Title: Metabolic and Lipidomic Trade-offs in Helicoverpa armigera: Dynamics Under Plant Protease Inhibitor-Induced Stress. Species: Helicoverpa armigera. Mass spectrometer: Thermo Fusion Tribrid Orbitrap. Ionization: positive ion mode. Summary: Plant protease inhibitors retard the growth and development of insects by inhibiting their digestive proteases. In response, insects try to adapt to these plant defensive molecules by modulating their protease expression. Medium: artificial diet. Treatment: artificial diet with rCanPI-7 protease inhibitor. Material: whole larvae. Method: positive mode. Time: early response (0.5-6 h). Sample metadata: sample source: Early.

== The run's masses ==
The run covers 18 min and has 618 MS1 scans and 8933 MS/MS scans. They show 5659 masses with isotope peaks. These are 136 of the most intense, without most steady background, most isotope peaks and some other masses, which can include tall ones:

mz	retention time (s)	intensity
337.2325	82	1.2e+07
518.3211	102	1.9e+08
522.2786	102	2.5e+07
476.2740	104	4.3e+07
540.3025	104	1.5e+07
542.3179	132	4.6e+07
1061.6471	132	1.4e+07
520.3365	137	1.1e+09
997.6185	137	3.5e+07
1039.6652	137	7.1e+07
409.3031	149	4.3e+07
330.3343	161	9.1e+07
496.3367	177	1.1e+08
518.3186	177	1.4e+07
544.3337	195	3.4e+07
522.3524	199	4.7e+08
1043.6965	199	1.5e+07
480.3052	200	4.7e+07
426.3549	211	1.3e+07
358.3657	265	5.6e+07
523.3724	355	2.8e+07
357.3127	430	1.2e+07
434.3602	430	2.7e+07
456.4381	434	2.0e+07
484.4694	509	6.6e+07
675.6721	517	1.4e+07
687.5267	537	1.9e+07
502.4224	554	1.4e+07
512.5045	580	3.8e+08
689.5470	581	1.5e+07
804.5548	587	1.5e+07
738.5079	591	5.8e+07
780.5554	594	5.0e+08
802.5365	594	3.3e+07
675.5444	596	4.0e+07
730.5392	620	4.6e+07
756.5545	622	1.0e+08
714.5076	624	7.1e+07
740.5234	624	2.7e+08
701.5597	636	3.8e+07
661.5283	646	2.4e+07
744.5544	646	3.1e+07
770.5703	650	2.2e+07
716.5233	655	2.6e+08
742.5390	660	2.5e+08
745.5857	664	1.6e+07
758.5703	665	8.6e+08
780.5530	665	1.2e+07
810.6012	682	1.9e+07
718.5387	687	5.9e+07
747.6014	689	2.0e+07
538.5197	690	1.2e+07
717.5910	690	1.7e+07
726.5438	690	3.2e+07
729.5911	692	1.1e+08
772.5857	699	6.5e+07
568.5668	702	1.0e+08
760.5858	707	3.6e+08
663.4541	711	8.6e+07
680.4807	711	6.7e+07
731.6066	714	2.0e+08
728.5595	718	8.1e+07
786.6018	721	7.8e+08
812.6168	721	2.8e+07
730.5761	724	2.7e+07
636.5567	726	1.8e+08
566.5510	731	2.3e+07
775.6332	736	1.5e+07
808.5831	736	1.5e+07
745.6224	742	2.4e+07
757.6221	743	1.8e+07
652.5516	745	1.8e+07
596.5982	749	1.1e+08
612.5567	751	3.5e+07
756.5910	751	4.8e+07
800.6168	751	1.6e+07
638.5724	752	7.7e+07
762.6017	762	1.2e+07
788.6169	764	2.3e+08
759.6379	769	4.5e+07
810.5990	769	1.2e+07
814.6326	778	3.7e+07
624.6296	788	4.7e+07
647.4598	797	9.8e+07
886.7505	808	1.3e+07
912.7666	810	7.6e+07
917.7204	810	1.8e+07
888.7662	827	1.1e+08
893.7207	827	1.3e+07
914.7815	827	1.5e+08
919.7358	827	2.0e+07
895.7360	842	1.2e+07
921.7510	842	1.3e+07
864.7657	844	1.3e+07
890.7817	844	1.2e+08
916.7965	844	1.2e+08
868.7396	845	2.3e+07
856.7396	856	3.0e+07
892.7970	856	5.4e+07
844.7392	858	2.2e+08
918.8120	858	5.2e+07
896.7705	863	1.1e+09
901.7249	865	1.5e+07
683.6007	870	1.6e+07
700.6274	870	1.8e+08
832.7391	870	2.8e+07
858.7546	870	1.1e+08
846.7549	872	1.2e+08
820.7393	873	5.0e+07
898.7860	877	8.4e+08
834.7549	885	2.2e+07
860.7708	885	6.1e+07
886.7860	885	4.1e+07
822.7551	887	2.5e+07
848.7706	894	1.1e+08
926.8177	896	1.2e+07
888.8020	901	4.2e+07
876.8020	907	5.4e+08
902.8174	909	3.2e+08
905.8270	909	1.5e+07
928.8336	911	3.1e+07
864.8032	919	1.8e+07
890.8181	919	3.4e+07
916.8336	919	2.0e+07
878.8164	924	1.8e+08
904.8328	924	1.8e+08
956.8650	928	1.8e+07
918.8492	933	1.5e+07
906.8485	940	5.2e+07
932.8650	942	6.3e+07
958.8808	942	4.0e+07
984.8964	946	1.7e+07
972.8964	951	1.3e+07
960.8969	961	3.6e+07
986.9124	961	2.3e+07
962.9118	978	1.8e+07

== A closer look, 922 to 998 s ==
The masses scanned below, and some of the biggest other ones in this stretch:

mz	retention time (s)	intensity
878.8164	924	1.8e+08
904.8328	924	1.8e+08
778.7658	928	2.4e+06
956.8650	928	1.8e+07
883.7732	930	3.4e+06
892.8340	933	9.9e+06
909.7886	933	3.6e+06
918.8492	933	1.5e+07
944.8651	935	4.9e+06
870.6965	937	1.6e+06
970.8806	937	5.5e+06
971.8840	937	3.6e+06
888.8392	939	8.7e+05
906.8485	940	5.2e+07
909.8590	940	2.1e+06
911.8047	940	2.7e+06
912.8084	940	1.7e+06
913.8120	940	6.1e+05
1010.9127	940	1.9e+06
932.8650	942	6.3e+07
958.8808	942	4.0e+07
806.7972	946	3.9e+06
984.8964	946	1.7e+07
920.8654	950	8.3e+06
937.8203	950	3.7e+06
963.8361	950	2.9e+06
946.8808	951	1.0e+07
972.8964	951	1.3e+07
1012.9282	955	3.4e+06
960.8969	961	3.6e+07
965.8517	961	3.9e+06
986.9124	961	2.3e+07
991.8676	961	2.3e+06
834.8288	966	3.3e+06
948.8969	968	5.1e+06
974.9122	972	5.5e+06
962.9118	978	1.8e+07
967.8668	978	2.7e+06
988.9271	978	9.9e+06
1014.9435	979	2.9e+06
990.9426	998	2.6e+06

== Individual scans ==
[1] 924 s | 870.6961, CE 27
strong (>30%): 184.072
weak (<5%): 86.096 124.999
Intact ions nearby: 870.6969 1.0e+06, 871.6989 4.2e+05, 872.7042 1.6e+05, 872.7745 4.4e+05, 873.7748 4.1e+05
Ion C50H97NO8P+, likely [M+H]+ of C50H96NO8P; structure open. Confidence 0.98. Class: Glycerophospholipids.
Peaks: m/z 184.072 C5H15NO4P+

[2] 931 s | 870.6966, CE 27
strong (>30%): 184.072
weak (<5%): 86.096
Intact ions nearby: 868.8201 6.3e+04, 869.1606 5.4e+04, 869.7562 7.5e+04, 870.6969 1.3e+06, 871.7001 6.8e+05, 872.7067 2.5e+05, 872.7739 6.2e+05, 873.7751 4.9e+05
Ion C50H97NO8P+, likely [M+H]+ of C50H96NO8P; structure open. Confidence 0.98. Class: Glycerophospholipids.
Peaks: m/z 184.072 C5H15NO4P+

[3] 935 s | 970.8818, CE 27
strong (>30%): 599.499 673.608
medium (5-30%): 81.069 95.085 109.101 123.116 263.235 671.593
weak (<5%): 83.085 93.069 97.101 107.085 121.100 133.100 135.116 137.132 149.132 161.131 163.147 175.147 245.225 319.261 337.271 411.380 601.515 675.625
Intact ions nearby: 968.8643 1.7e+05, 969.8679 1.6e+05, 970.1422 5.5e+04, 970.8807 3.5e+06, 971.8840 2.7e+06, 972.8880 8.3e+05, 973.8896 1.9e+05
[M+NH4]+ of TG 59:4, C62H112O6 (rule-based lipid annotation). Only the total of carbons and double bonds is known.
Peaks: m/z 673.608 C44H81O4+; m/z 671.593 C44H79O4+; m/z 601.515 C39H69O4+; m/z 599.499 C39H67O4+; m/z 411.380 C26H51O3+; m/z 263.235 C18H31O+; m/z 123.116 C9H15+; m/z 109.101 C8H13+; m/z 95.085 C7H11+; m/z 81.069 C6H9+

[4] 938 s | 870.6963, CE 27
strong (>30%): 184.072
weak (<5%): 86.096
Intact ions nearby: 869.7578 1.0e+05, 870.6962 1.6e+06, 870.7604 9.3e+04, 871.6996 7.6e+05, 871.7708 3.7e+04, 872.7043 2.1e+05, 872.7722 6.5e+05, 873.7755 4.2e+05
Ion C50H97NO8P+, likely [M+H]+ of C50H96NO8P; structure open. Confidence 0.98. Class: Glycerophospholipids.
Peaks: m/z 184.072 C5H15NO4P+

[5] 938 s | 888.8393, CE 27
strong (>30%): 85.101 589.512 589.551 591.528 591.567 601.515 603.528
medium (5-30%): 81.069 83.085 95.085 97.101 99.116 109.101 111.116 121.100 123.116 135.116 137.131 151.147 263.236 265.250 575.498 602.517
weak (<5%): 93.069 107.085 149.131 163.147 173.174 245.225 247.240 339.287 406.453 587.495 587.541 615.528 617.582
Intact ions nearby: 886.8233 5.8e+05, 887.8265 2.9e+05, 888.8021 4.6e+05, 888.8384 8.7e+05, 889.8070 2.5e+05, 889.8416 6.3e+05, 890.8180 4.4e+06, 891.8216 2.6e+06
Best ion formula, uncertain: C57H110NO5+.
Peaks: m/z 603.528 C39H71O4+; m/z 591.567 C39H75O3+; m/z 591.528 C38H71O4+; m/z 589.551 C39H73O3+; m/z 589.512 C38H69O4+; m/z 575.498 C37H67O4+; m/z 265.250 C18H33O+; m/z 263.236 C18H31O+; m/z 151.147 C11H19+; m/z 137.131 C10H17+; m/z 135.116 C10H15+; m/z 123.116 C9H15+; m/z 121.100 C9H13+; m/z 111.116 C8H15+; m/z 109.101 C8H13+; m/z 107.085 C8H11+; m/z 99.116 C7H15+; m/z 97.101 C7H13+; m/z 95.085 C7H11+; m/z 85.101 C6H13+; m/z 83.085 C6H11+; m/z 81.069 C6H9+

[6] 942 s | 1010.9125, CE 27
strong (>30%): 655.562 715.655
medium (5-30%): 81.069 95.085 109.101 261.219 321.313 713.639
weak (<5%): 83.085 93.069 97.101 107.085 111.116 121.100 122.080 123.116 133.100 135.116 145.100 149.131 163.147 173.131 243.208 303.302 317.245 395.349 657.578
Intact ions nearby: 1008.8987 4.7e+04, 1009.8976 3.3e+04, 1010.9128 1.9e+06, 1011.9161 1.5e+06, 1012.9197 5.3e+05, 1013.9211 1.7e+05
triacylglycerol; TG 62:5; C65H116O6; [M+NH4]+. Only the total of carbons and double bonds is known.
Peaks: m/z 715.655 C47H87O4+; m/z 713.639 C47H85O4+; m/z 657.578 C43H77O4+; m/z 655.562 C43H75O4+; m/z 395.349 C25H47O3+; m/z 321.313 C22H41O+; m/z 317.245 C21H33O2+; m/z 261.219 C18H29O+; m/z 135.116 C10H15+; m/z 121.100 C9H13+; m/z 109.101 C8H13+; m/z 97.101 C7H13+; m/z 95.085 C7H11+; m/z 81.069 C6H9+

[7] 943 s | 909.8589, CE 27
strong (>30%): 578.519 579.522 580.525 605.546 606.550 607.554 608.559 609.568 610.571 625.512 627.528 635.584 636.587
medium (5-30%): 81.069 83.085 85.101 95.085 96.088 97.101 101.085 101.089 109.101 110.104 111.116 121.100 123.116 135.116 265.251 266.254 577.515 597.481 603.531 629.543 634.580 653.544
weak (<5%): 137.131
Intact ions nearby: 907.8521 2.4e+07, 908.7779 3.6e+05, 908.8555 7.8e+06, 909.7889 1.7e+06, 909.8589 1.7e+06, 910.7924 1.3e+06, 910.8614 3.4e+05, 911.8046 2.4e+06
Ion formula C56H113N2O6+; adduct and structure open. Another ion of the same compound would help confirm this. Confidence 0.98.
Peaks: m/z 636.587 C40H78NO4+; m/z 629.543 C36H73N2O6+; m/z 627.528 C36H71N2O6+; m/z 610.571 C38H76NO4+; m/z 608.559 C38H74NO4+; m/z 605.546 C34H73N2O6+; m/z 603.531 C34H71N2O6+; m/z 580.525 C36H70NO4+; m/z 577.515 C32H69N2O6+; m/z 265.251 C18H33O+; m/z 137.131 C10H17+; m/z 135.116 C10H15+; m/z 123.116 C9H15+; m/z 121.100 C9H13+; m/z 111.116 C8H15+; m/z 109.101 C8H13+; m/z 97.101 C7H13+; m/z 95.085 C7H11+; m/z 85.101 C6H13+; m/z 83.085 C6H11+; m/z 81.069 C6H9+

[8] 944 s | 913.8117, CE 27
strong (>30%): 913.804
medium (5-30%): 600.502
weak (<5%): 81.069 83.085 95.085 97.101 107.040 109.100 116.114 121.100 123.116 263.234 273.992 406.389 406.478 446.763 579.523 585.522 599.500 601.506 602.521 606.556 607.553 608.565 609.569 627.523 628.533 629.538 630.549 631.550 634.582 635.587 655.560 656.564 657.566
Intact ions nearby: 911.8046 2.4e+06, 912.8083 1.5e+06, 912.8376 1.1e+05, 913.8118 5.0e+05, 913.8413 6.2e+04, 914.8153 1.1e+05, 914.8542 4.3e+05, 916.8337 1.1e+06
Best ion formula, uncertain: C57H108NaO6+.

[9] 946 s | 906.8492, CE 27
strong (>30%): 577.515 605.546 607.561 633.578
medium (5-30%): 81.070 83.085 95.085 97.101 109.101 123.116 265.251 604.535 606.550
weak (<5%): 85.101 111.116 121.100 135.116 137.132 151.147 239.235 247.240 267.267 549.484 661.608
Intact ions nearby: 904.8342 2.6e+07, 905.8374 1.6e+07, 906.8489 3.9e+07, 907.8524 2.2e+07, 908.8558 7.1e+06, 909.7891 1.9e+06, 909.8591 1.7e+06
[M+NH4]+ of TG 54:1, C57H108O6 (rule-based lipid annotation). Sum composition; the individual chains are not resolved.
Peaks: m/z 633.578 C41H77O4+; m/z 607.561 C39H75O4+; m/z 605.546 C39H73O4+; m/z 577.515 C37H69O4+; m/z 265.251 C18H33O+; m/z 123.116 C9H15+; m/z 111.116 C8H15+; m/z 109.101 C8H13+; m/z 97.101 C7H13+; m/z 95.085 C7H11+; m/z 83.085 C6H11+; m/z 81.070 C6H9+

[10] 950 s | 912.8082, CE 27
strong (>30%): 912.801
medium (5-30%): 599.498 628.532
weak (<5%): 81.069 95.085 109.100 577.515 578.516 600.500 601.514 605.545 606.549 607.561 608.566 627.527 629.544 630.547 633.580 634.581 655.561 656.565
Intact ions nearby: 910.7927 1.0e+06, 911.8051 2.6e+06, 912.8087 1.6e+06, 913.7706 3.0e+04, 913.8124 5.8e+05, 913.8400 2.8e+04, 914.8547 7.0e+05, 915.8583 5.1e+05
Best ion formula, uncertain: C57H108NaO6+.

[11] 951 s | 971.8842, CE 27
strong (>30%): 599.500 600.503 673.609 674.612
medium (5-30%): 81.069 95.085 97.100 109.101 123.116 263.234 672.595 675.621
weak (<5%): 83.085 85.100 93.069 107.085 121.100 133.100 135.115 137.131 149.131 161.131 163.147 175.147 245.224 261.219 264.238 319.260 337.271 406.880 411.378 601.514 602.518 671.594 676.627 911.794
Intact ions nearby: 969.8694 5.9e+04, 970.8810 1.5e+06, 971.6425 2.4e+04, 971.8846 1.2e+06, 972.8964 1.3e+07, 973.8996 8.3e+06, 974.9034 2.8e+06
Best ion formula, uncertain: C62H116NO6+.

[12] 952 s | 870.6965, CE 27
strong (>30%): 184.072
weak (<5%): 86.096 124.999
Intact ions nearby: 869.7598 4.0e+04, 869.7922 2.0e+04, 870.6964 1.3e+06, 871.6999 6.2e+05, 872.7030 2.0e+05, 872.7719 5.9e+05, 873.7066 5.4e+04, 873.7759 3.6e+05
Ion C50H97NO8P+, likely [M+H]+ of C50H96NO8P; structure open. Confidence 0.98. Class: Glycerophospholipids.
Peaks: m/z 184.072 C5H15NO4P+

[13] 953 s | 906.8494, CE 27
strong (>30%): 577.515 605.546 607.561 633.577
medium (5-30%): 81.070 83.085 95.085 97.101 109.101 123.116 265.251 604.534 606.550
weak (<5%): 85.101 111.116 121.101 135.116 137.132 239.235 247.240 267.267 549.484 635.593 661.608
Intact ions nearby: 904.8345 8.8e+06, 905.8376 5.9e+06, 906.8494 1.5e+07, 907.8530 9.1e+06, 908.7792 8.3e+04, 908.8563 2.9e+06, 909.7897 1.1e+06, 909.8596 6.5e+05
Lipid: TG 54:1 (C57H108O6, [M+NH4]+).
Peaks: m/z 633.577 C41H77O4+; m/z 607.561 C39H75O4+; m/z 605.546 C39H73O4+; m/z 577.515 C37H69O4+; m/z 549.484 C35H65O4+; m/z 265.251 C18H33O+; m/z 123.116 C9H15+; m/z 111.116 C8H15+; m/z 109.101 C8H13+; m/z 97.101 C7H13+; m/z 95.085 C7H11+; m/z 83.085 C6H11+; m/z 81.070 C6H9+

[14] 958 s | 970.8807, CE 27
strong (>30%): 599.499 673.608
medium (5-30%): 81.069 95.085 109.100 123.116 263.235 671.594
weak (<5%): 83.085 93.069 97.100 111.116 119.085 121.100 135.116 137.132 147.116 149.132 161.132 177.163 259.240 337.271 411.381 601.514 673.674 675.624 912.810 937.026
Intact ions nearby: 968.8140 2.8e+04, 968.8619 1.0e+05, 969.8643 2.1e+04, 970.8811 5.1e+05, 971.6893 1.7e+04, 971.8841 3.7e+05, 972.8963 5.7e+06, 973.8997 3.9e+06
Lipid: TG 59:4 (C62H112O6, [M+NH4]+). Sum composition; the individual chains are not resolved.
Peaks: m/z 673.608 C44H81O4+; m/z 671.594 C44H79O4+; m/z 601.514 C39H69O4+; m/z 599.499 C39H67O4+; m/z 411.381 C26H51O3+; m/z 263.235 C18H31O+; m/z 123.116 C9H15+; m/z 121.100 C9H13+; m/z 109.100 C8H13+; m/z 97.100 C7H13+; m/z 95.085 C7H11+; m/z 81.069 C6H9+

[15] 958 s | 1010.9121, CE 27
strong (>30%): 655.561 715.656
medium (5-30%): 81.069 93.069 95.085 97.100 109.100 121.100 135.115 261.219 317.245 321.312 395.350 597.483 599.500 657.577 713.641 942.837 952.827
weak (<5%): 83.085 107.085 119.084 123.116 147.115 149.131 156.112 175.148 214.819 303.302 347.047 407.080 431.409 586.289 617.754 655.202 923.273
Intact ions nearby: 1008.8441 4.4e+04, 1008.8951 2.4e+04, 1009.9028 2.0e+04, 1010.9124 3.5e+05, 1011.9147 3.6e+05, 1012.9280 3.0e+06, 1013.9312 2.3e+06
Level 3: TG 62:5 | C65H116O6 | [M+NH4]+. Only the total of carbons and double bonds is known.
Peaks: m/z 952.827 C61H110NO6+ (C4H10 lost); m/z 942.837 C60H112NO6+ (C5H8 lost); m/z 715.656 C47H87O4+; m/z 713.641 C47H85O4+; m/z 657.577 C43H77O4+; m/z 655.561 C43H75O4+; m/z 599.500 C39H67O4+; m/z 597.483 C39H65O4+; m/z 395.350 C25H47O3+; m/z 321.312 C22H41O+; m/z 317.245 C21H33O2+; m/z 303.302 C22H39+; m/z 261.219 C18H29O+; m/z 135.115 C10H15+; m/z 123.116 C9H15+; m/z 121.100 C9H13+; m/z 119.084 C9H11+; m/z 109.100 C8H13+; m/z 107.085 C8H11+; m/z 97.100 C7H13+; m/z 95.085 C7H11+; m/z 93.069 C7H9+; m/z 83.085 C6H11+; m/z 81.069 C6H9+

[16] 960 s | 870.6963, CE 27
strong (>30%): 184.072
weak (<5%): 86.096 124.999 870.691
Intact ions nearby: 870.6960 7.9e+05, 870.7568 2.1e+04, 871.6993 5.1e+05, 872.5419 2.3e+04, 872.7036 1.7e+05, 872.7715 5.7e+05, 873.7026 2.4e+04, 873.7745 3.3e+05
Ion C50H97NO8P+, likely [M+H]+ of C50H96NO8P; structure open. Confidence 0.98. Class: Glycerophospholipids.
Peaks: m/z 870.691 C50H97NO8P+ precursor; m/z 184.072 C5H15NO4P+

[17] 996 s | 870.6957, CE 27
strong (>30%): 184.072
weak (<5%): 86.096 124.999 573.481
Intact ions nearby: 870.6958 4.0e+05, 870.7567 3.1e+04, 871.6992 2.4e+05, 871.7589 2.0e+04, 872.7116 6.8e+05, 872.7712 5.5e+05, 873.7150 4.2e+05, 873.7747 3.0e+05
phosphatidylcholine; PC 42:2; C50H96NO8P; [M+H]+. Sum composition; the individual chains are not resolved.
Peaks: m/z 184.072 C5H15NO4P+

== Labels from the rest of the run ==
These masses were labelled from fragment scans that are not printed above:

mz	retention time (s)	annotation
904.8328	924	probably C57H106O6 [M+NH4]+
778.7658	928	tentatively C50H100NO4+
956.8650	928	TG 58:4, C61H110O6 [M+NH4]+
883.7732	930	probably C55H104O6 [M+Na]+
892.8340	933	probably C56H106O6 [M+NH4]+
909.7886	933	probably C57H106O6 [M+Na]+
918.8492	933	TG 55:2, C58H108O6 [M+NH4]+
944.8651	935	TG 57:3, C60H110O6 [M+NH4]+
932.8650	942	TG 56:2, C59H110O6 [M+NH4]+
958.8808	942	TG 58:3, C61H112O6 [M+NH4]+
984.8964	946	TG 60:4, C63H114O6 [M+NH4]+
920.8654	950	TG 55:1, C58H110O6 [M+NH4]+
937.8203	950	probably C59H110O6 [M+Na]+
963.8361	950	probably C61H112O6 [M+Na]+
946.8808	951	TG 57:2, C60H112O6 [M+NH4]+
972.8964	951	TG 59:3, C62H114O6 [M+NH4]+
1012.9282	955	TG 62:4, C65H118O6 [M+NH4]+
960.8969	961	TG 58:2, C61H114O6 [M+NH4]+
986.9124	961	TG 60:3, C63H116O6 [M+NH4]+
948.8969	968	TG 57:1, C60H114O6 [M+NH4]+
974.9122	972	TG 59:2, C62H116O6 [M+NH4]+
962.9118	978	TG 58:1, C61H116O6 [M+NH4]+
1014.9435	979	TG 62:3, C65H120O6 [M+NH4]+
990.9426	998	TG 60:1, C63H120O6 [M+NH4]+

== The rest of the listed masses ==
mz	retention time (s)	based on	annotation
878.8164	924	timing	probably [M+NH4]+ of the molecule that gives 883.7732 (C55H104O6)
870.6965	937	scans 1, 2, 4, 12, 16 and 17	PC 42:2, C50H96NO8P [M+H]+
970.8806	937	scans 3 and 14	TG 59:4, C62H112O6 [M+NH4]+
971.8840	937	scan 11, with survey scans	probably an isotope peak of 970.8806
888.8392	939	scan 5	tentatively C57H110NO5+
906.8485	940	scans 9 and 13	TG 54:1, C57H108O6 [M+NH4]+
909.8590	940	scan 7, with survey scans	probably an isotope peak of 906.8485, and not the ion that its scan alone suggests
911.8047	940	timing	probably [M+Na]+ of the molecule that gives 906.8485 (TG 54:1)
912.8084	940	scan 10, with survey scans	probably an isotope peak of 911.8047
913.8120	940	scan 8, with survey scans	probably an isotope peak of 911.8047
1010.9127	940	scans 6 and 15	TG 62:5, C65H116O6 [M+NH4]+
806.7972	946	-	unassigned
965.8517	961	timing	probably [M+Na]+ of the molecule that gives 960.8969 (TG 58:2)
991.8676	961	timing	probably [M+Na]+ of the molecule that gives 986.9124 (TG 60:3)
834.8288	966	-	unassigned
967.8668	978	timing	probably [M+Na]+ of the molecule that gives 962.9118 (TG 58:1)
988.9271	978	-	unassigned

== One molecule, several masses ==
- At 930 s, 2 masses probably come from one molecule, C55H104O6: 883.7732 [M+Na]+ and 878.8164 [M+NH4]+.
- At 940 s, 2 masses probably come from one molecule, TG 54:1 (C57H108O6): 906.8485 [M+NH4]+ and 911.8047 [M+Na]+.
- At 961 s, 2 masses probably come from one molecule, TG 58:2 (C61H114O6): 960.8969 [M+NH4]+ and 965.8517 [M+Na]+.
- At 961 s, 2 masses probably come from one molecule, TG 60:3 (C63H116O6): 986.9124 [M+NH4]+ and 991.8676 [M+Na]+.
- At 978 s, 2 masses probably come from one molecule, TG 58:1 (C61H116O6): 962.9118 [M+NH4]+ and 967.8668 [M+Na]+.